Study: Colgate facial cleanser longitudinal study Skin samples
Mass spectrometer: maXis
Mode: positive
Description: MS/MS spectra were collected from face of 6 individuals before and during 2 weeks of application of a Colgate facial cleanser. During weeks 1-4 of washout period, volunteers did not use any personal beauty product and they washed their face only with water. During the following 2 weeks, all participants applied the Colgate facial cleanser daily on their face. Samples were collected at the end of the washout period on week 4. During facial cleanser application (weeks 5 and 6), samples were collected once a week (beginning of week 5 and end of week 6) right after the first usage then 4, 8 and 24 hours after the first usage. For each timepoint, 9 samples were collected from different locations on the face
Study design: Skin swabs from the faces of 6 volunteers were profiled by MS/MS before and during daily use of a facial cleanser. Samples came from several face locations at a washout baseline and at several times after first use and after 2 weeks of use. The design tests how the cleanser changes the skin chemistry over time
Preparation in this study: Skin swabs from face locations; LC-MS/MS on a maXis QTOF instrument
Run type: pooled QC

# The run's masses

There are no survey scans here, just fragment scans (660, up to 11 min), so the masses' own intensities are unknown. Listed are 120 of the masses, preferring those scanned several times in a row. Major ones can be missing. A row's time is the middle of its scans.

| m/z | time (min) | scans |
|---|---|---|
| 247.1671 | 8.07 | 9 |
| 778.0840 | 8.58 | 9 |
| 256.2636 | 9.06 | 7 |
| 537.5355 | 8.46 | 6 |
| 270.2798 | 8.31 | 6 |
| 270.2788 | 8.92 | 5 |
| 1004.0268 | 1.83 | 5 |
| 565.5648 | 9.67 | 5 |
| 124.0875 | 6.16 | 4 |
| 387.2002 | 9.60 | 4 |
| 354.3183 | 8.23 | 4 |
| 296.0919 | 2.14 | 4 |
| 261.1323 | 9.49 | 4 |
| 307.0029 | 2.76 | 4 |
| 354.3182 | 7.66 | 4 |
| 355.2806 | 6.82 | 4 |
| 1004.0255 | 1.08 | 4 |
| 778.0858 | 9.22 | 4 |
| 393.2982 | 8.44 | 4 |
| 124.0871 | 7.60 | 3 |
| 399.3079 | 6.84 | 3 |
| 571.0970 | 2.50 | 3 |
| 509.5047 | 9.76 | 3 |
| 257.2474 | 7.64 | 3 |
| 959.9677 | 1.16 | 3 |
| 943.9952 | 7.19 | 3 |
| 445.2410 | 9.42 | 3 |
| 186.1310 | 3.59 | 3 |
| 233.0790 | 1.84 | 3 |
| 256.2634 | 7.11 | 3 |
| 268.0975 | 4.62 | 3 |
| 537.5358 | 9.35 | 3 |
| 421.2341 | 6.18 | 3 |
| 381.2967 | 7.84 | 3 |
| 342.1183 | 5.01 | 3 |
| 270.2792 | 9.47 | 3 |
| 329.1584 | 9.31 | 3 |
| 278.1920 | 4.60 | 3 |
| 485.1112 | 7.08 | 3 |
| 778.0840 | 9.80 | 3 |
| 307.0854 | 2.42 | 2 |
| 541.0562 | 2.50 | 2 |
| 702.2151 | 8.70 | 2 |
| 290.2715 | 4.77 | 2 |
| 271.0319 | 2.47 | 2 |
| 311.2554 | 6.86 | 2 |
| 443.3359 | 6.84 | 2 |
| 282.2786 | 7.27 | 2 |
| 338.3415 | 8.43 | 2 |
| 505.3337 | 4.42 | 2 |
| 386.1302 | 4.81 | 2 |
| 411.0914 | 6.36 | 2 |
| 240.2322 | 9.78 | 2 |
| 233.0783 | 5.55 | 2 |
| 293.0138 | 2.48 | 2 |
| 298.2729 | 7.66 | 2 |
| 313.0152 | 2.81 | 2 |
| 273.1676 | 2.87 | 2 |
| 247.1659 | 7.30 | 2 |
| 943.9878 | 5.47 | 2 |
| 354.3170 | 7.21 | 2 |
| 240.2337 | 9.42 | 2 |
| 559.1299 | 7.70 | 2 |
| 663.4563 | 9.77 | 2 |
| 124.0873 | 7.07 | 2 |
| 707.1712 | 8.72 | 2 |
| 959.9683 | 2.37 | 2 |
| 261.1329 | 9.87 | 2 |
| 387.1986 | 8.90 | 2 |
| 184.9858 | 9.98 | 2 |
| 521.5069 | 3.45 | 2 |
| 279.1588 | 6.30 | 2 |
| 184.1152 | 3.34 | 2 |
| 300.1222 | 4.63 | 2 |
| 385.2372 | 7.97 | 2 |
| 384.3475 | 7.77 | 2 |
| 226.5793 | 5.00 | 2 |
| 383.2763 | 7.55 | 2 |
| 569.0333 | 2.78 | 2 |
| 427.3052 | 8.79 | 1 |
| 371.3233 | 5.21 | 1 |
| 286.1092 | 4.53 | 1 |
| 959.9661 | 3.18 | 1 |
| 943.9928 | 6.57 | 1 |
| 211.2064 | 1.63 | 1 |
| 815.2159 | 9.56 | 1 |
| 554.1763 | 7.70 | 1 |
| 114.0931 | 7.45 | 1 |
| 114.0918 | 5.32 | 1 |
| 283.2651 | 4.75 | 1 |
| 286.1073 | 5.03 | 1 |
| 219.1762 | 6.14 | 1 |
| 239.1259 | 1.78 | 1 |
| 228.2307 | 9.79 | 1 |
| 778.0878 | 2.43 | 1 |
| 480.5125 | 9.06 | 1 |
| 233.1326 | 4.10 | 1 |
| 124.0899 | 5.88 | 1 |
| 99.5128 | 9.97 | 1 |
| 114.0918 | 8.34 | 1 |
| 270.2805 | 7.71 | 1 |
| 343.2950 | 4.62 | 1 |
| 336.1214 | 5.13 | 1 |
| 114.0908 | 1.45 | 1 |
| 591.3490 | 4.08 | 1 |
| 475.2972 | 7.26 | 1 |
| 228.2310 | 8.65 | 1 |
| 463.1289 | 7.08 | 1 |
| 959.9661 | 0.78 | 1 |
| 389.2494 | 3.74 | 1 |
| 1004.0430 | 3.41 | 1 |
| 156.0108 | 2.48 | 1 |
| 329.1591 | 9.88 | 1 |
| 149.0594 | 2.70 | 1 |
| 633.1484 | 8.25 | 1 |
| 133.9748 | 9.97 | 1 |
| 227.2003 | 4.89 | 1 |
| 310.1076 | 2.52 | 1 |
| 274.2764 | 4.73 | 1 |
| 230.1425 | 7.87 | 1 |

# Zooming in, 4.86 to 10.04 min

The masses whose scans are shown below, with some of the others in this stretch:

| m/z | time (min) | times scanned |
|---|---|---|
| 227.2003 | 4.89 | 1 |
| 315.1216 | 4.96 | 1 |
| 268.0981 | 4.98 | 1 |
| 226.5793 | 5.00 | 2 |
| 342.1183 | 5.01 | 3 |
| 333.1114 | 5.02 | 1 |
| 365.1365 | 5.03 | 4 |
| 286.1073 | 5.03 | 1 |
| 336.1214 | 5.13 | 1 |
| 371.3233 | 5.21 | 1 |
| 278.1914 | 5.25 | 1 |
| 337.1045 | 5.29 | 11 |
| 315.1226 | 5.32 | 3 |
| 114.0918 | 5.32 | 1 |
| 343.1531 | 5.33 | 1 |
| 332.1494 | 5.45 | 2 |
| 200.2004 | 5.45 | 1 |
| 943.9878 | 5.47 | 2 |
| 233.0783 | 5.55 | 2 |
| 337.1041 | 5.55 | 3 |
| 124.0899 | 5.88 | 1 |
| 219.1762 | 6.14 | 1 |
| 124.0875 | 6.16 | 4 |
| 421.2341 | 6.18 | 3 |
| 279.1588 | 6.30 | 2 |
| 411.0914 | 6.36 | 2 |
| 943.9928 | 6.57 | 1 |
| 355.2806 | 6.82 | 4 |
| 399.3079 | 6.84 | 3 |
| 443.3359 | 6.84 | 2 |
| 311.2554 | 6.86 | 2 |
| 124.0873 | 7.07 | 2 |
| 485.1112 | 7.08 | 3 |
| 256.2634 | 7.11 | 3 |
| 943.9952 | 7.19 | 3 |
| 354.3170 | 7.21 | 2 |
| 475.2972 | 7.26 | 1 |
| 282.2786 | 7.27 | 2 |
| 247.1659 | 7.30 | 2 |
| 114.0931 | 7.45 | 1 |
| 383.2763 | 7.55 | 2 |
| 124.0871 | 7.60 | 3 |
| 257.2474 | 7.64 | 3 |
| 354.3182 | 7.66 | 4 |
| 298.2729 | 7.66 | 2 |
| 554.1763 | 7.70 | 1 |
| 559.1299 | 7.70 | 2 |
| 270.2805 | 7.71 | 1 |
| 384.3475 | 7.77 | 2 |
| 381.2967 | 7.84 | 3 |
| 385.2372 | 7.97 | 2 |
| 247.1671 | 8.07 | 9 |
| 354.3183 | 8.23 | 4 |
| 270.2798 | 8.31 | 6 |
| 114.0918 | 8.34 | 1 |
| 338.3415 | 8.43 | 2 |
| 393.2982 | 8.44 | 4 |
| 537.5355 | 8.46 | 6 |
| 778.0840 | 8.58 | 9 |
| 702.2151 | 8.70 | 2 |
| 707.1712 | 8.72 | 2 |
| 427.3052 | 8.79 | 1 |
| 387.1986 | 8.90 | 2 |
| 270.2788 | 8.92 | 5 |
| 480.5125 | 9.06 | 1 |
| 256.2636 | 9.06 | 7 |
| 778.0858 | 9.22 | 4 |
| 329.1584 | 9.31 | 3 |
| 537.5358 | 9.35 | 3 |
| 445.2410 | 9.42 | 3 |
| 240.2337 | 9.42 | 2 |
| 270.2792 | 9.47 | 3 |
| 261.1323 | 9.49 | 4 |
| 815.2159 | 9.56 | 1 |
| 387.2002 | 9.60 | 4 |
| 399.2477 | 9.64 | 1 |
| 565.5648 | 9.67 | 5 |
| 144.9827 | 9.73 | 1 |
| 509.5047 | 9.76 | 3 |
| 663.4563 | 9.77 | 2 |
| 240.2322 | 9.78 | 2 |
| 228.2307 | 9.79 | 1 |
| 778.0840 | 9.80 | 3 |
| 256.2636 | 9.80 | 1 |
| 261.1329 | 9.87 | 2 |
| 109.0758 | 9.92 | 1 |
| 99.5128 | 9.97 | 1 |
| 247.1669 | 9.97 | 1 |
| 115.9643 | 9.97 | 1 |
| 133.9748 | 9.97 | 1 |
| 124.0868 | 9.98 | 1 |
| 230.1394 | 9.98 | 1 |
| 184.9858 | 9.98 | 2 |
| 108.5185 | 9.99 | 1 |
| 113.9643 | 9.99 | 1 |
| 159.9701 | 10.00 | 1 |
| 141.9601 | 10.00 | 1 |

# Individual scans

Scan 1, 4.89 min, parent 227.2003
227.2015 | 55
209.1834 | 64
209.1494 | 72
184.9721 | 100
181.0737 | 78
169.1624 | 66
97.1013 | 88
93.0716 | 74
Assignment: The ion is C14H27O2+. A better scan would help confirm this. Much of the strong signal is not assigned to this ion.

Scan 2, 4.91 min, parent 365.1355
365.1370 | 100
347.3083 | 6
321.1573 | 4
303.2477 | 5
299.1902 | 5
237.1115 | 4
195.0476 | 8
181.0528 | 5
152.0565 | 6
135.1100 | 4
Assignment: Best ion formula, uncertain: C20H22NaO5+. This ion alone may not settle the call.

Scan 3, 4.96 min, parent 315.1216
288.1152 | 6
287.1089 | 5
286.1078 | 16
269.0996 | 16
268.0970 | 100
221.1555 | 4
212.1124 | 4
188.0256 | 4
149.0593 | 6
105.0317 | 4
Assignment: Best ion formula, uncertain: C18H19O5+. A better scan would help confirm this. Much of the strong signal is not assigned to this ion.

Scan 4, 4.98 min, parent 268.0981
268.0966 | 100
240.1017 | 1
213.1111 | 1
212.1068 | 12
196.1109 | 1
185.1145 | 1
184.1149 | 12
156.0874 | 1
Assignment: Best ion formula, uncertain: C16H14NO3+. A better scan would help confirm this.

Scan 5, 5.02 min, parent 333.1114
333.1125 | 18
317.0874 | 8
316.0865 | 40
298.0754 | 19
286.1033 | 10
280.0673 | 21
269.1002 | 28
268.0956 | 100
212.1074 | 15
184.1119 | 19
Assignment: Losses from the precursor: NH3 to 316.0865, H2O + NH3 to 298.0754. No formula scored well. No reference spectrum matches.

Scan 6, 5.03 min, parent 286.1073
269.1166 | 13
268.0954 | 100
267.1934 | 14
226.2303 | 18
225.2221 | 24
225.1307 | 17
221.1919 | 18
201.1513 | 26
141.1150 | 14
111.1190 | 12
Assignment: C16H16NO4+; most likely C16H15NO4 as [M+H]+. No structure assigned.

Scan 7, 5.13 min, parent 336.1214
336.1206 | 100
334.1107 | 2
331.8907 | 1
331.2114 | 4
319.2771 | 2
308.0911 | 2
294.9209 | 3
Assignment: Best ion formula, uncertain: C18H19NNaO4+. This ion alone may not settle the call.

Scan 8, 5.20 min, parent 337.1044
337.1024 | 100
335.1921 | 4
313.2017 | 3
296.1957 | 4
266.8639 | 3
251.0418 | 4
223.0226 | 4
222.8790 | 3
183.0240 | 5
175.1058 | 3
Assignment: Best ion formula, uncertain: C18H18NaO5+. This ion alone may not settle the call.

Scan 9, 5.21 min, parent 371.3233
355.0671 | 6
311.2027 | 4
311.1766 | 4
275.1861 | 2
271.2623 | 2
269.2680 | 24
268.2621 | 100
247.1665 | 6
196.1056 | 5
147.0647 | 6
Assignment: Best ion formula, uncertain: C21H43N2O3+. A better scan would help confirm this.
Fragment ions:
- 268.2621 C17H34NO+

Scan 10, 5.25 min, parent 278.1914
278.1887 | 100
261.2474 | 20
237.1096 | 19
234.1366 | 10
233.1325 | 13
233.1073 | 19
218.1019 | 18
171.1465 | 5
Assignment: Best ion formula, uncertain: C20H24N+. A better scan would help confirm this.

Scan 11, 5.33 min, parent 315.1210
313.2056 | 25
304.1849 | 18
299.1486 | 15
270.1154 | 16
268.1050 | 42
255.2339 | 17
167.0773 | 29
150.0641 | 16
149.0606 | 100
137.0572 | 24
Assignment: Best ion formula, uncertain: C18H19O5+. A better scan would help confirm this. Much of the strong signal is not assigned to this ion.

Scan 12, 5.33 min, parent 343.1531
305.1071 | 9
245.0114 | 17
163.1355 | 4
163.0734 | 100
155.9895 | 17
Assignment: The ion is C20H23O5+. A better scan would help confirm this. Much of the strong signal is not assigned to this ion.

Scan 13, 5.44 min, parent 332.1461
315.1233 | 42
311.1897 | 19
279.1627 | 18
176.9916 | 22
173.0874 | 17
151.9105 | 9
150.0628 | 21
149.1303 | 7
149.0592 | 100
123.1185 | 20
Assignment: Best ion formula, uncertain: C18H22NO5+. A better scan would help confirm this.
Chance of each structure for C18H18O5 [M+NH4]+:
- Diethylene glycol dibenzoate, O=C(OCCOCCOC(=O)c1ccccc1)c1ccccc1: 0.29
- something else: 0.71
Fragment ions:
- 149.0592 C9H9O2+
- 315.1233 C18H19O5+

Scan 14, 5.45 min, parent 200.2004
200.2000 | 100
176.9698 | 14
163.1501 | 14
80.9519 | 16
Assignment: Best ion formula, uncertain: C12H26NO+.

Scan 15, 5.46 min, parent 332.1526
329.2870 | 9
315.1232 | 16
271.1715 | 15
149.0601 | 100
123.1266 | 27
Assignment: Best ion formula, uncertain: C15H26NO5S+.
Fragment ions:
- 149.0601 C9H9O2+
- 315.1232 C15H23O5S+

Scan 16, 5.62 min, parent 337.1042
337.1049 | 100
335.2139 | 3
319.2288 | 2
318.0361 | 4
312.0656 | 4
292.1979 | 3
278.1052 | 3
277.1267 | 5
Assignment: Best ion formula, uncertain: C18H18NaO5+. This ion alone may not settle the call.

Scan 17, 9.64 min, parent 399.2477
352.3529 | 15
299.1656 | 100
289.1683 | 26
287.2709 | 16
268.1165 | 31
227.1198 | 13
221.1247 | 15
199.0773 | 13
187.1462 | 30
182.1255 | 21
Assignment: The ion is C18H40O7P+. A better scan would help confirm this. Much of the strong signal is not assigned to this ion.

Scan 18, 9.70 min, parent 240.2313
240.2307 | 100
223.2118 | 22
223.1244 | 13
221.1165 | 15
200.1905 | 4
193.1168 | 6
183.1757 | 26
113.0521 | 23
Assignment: Best ion formula, uncertain: C15H30NO+. A better scan would help confirm this.

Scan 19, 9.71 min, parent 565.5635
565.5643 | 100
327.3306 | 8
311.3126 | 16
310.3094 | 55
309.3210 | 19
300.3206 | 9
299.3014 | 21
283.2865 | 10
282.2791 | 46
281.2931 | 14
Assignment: Likely N-[2-(hexadecanoylamino)ethyl]octadecanamide, CCCCCCCCCCCCCCCCCC(=O)NCCNC(=O)CCCCCCCCCCCCCCC or a close isomer (C36H72N2O2, [M+H]+). Class: Fatty Acyls. A better scan would help confirm this.
Fragment ions:
- 281.2931 C18H37N2+
- 282.2791 C18H36NO+
- 310.3094 C20H40NO+
- 565.5643 precursor

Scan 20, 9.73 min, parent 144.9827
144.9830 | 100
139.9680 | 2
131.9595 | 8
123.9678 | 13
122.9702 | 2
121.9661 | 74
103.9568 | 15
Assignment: Reads as inorganic or metal-containing ion.

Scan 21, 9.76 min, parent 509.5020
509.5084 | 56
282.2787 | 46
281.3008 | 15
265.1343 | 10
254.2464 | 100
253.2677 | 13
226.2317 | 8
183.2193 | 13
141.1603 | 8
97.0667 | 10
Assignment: Formula candidates: C32H65N2O2+, score 0.24. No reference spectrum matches.

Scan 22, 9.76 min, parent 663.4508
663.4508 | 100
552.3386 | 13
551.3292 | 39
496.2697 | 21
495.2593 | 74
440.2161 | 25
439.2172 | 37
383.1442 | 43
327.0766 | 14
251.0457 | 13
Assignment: The ion is C42H64O4P+.

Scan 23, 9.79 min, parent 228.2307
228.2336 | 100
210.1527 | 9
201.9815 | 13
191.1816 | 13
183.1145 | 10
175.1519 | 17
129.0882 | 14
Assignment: The ion is C14H30NO+. A better scan would help confirm this.

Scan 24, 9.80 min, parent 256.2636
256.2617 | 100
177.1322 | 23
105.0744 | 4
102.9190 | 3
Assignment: Best ion formula, uncertain: C16H34NO+. A better scan would help confirm this.

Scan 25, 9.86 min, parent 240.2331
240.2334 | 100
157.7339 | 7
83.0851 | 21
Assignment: Best ion formula, uncertain: C15H30NO+. May be an in-source fragment.
Fragment ions:
- 83.0851 C6H11+
- 240.2334 precursor

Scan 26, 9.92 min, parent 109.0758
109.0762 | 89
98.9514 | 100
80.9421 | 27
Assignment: Best ion formula, uncertain: C6H9N2+. A better scan would help confirm this.

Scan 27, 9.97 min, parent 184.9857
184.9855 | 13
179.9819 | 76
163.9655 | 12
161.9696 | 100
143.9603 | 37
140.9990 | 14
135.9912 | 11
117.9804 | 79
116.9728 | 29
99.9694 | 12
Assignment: Reads as inorganic or metal-containing ion.

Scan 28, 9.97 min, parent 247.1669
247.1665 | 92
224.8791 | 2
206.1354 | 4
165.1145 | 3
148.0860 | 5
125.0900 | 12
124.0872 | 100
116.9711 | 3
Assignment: The ion is C12H19N6+. A better scan would help confirm this.
Fragment ions:
- 124.0872 C6H10N3+
- 148.0860 C8H10N3+
- 247.1665 precursor

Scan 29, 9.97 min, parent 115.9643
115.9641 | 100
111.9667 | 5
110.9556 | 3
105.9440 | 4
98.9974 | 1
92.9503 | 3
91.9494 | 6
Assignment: Reads as inorganic or metal-containing ion. A better scan would help confirm this.

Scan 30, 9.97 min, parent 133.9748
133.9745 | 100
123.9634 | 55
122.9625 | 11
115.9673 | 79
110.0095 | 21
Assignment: Reads as inorganic or metal-containing ion.

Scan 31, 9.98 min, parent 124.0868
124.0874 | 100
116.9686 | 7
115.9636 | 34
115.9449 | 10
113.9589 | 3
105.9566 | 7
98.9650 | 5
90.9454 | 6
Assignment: Best ion formula, uncertain: C6H10N3+.

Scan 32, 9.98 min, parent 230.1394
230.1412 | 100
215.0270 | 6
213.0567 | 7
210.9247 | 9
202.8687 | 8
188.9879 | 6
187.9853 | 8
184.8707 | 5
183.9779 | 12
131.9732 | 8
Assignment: Best ion formula, uncertain: C12H16N5+. This ion alone may not settle the call.

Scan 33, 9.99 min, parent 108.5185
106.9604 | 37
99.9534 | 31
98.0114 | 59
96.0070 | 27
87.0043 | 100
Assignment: Reads as inorganic or metal-containing ion. A better scan would help confirm this.

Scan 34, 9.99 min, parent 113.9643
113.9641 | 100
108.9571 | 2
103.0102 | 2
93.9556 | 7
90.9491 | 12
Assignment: Reads as inorganic or metal-containing ion.

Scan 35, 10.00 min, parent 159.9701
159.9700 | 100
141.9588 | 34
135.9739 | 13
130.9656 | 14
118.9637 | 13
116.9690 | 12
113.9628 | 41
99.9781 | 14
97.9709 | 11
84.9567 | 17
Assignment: Best ion formula, uncertain: C4H2NO4S+. A better scan would help confirm this.

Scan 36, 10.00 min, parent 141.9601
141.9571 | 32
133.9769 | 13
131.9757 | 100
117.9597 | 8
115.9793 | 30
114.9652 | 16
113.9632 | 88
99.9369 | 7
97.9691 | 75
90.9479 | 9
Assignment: Reads as inorganic or metal-containing ion.

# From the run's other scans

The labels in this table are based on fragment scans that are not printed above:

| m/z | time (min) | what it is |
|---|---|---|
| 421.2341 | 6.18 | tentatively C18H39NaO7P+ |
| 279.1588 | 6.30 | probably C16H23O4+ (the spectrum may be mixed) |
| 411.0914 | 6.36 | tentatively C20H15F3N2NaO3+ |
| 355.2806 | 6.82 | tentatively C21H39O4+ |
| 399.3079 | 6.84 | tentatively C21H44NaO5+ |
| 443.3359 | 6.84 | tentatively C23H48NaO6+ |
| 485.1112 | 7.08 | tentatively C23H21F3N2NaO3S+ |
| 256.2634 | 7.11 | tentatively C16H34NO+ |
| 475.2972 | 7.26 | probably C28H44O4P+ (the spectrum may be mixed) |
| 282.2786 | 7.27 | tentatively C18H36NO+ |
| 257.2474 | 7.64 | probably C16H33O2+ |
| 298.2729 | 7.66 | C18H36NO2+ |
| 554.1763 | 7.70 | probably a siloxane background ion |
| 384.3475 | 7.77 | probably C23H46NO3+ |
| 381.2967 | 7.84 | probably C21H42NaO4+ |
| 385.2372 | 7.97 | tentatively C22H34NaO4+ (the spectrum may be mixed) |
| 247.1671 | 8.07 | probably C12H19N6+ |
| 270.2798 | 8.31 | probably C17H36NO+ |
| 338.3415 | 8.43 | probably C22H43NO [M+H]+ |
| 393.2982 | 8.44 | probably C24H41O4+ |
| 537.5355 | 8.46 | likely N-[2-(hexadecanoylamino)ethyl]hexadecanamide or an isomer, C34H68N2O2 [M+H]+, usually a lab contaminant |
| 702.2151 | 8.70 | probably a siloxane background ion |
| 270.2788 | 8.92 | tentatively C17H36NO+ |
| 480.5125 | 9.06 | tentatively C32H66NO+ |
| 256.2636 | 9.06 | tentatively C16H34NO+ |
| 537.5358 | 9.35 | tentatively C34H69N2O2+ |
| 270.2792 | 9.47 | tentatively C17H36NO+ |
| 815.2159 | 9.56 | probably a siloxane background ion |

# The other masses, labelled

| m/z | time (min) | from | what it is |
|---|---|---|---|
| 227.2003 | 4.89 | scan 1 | probably C14H27O2+ (the spectrum may be mixed) |
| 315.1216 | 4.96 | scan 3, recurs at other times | tentatively C18H19O5+ (the spectrum may be mixed) (perhaps background, or a peak's tail) |
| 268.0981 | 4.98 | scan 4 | tentatively C16H14NO3+ |
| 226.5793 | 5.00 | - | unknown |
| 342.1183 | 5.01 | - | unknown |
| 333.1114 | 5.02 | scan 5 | unknown |
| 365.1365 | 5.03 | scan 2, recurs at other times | tentatively C20H22NaO5+ (perhaps background, or a peak's tail) |
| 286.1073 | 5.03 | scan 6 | probably C16H15NO4 [M+H]+ |
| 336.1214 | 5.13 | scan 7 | tentatively C18H19NNaO4+ |
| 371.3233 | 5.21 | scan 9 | tentatively C21H43N2O3+ |
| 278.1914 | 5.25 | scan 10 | tentatively C20H24N+ |
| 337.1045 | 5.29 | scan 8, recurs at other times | tentatively C18H18NaO5+ (perhaps background, or a peak's tail) |
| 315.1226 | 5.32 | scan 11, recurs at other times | tentatively C18H19O5+ (the spectrum may be mixed) (perhaps background, or a peak's tail) |
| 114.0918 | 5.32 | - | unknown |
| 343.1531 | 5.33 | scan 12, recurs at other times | probably C20H23O5+ (the spectrum may be mixed) (perhaps background, or a peak's tail) |
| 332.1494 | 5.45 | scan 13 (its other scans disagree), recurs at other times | tentatively C18H22NO5+ (perhaps background, or a peak's tail) |
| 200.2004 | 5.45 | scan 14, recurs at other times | tentatively C12H26NO+ (perhaps background, or a peak's tail) |
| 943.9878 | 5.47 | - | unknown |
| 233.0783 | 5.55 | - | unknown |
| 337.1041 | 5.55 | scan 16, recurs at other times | tentatively C18H18NaO5+ (perhaps background, or a peak's tail) |
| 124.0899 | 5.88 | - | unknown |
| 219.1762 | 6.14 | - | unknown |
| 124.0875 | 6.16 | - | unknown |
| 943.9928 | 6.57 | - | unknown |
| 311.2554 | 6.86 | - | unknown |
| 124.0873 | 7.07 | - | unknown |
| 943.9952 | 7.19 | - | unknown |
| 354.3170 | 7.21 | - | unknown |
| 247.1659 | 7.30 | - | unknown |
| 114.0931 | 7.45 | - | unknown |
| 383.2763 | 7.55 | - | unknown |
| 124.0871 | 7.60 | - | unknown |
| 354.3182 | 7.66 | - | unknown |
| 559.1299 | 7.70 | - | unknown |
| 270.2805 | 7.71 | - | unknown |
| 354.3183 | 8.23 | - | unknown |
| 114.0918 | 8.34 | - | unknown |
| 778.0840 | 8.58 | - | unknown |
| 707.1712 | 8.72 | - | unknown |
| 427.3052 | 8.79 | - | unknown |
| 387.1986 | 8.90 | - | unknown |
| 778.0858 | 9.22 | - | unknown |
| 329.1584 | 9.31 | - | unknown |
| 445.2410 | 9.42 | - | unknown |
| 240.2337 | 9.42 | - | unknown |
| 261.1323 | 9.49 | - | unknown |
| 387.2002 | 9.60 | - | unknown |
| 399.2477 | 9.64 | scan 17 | probably C18H40O7P+ (the spectrum may be mixed) |
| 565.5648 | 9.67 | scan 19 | likely N-[2-(hexadecanoylamino)ethyl]octadecanamide or an isomer, C36H72N2O2 [M+H]+, usually a lab contaminant |
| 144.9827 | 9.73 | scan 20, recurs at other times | probably an inorganic or metal-containing ion (perhaps background, or a peak's tail) |
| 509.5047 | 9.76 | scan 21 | unknown |
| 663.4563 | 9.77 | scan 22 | probably C42H64O4P+ |
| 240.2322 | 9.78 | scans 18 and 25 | tentatively C15H30NO+ |
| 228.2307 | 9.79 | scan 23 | probably C14H30NO+ |
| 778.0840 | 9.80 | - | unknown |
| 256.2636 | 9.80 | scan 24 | tentatively C16H34NO+ |
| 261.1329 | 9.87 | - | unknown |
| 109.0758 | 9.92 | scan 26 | tentatively C6H9N2+ |
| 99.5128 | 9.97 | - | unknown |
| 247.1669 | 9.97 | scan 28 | probably C12H19N6+ |
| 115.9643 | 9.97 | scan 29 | probably an inorganic or metal-containing ion |
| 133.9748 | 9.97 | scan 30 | probably an inorganic or metal-containing ion |
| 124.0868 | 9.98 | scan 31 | tentatively C6H10N3+ |
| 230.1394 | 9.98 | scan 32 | tentatively C12H16N5+ |
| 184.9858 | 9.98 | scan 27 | probably an inorganic or metal-containing ion |
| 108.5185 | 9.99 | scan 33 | probably an inorganic or metal-containing ion |
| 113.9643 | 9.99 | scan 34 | probably an inorganic or metal-containing ion |
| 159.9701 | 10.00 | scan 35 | tentatively C4H2NO4S+ |
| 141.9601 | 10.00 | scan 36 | probably an inorganic or metal-containing ion |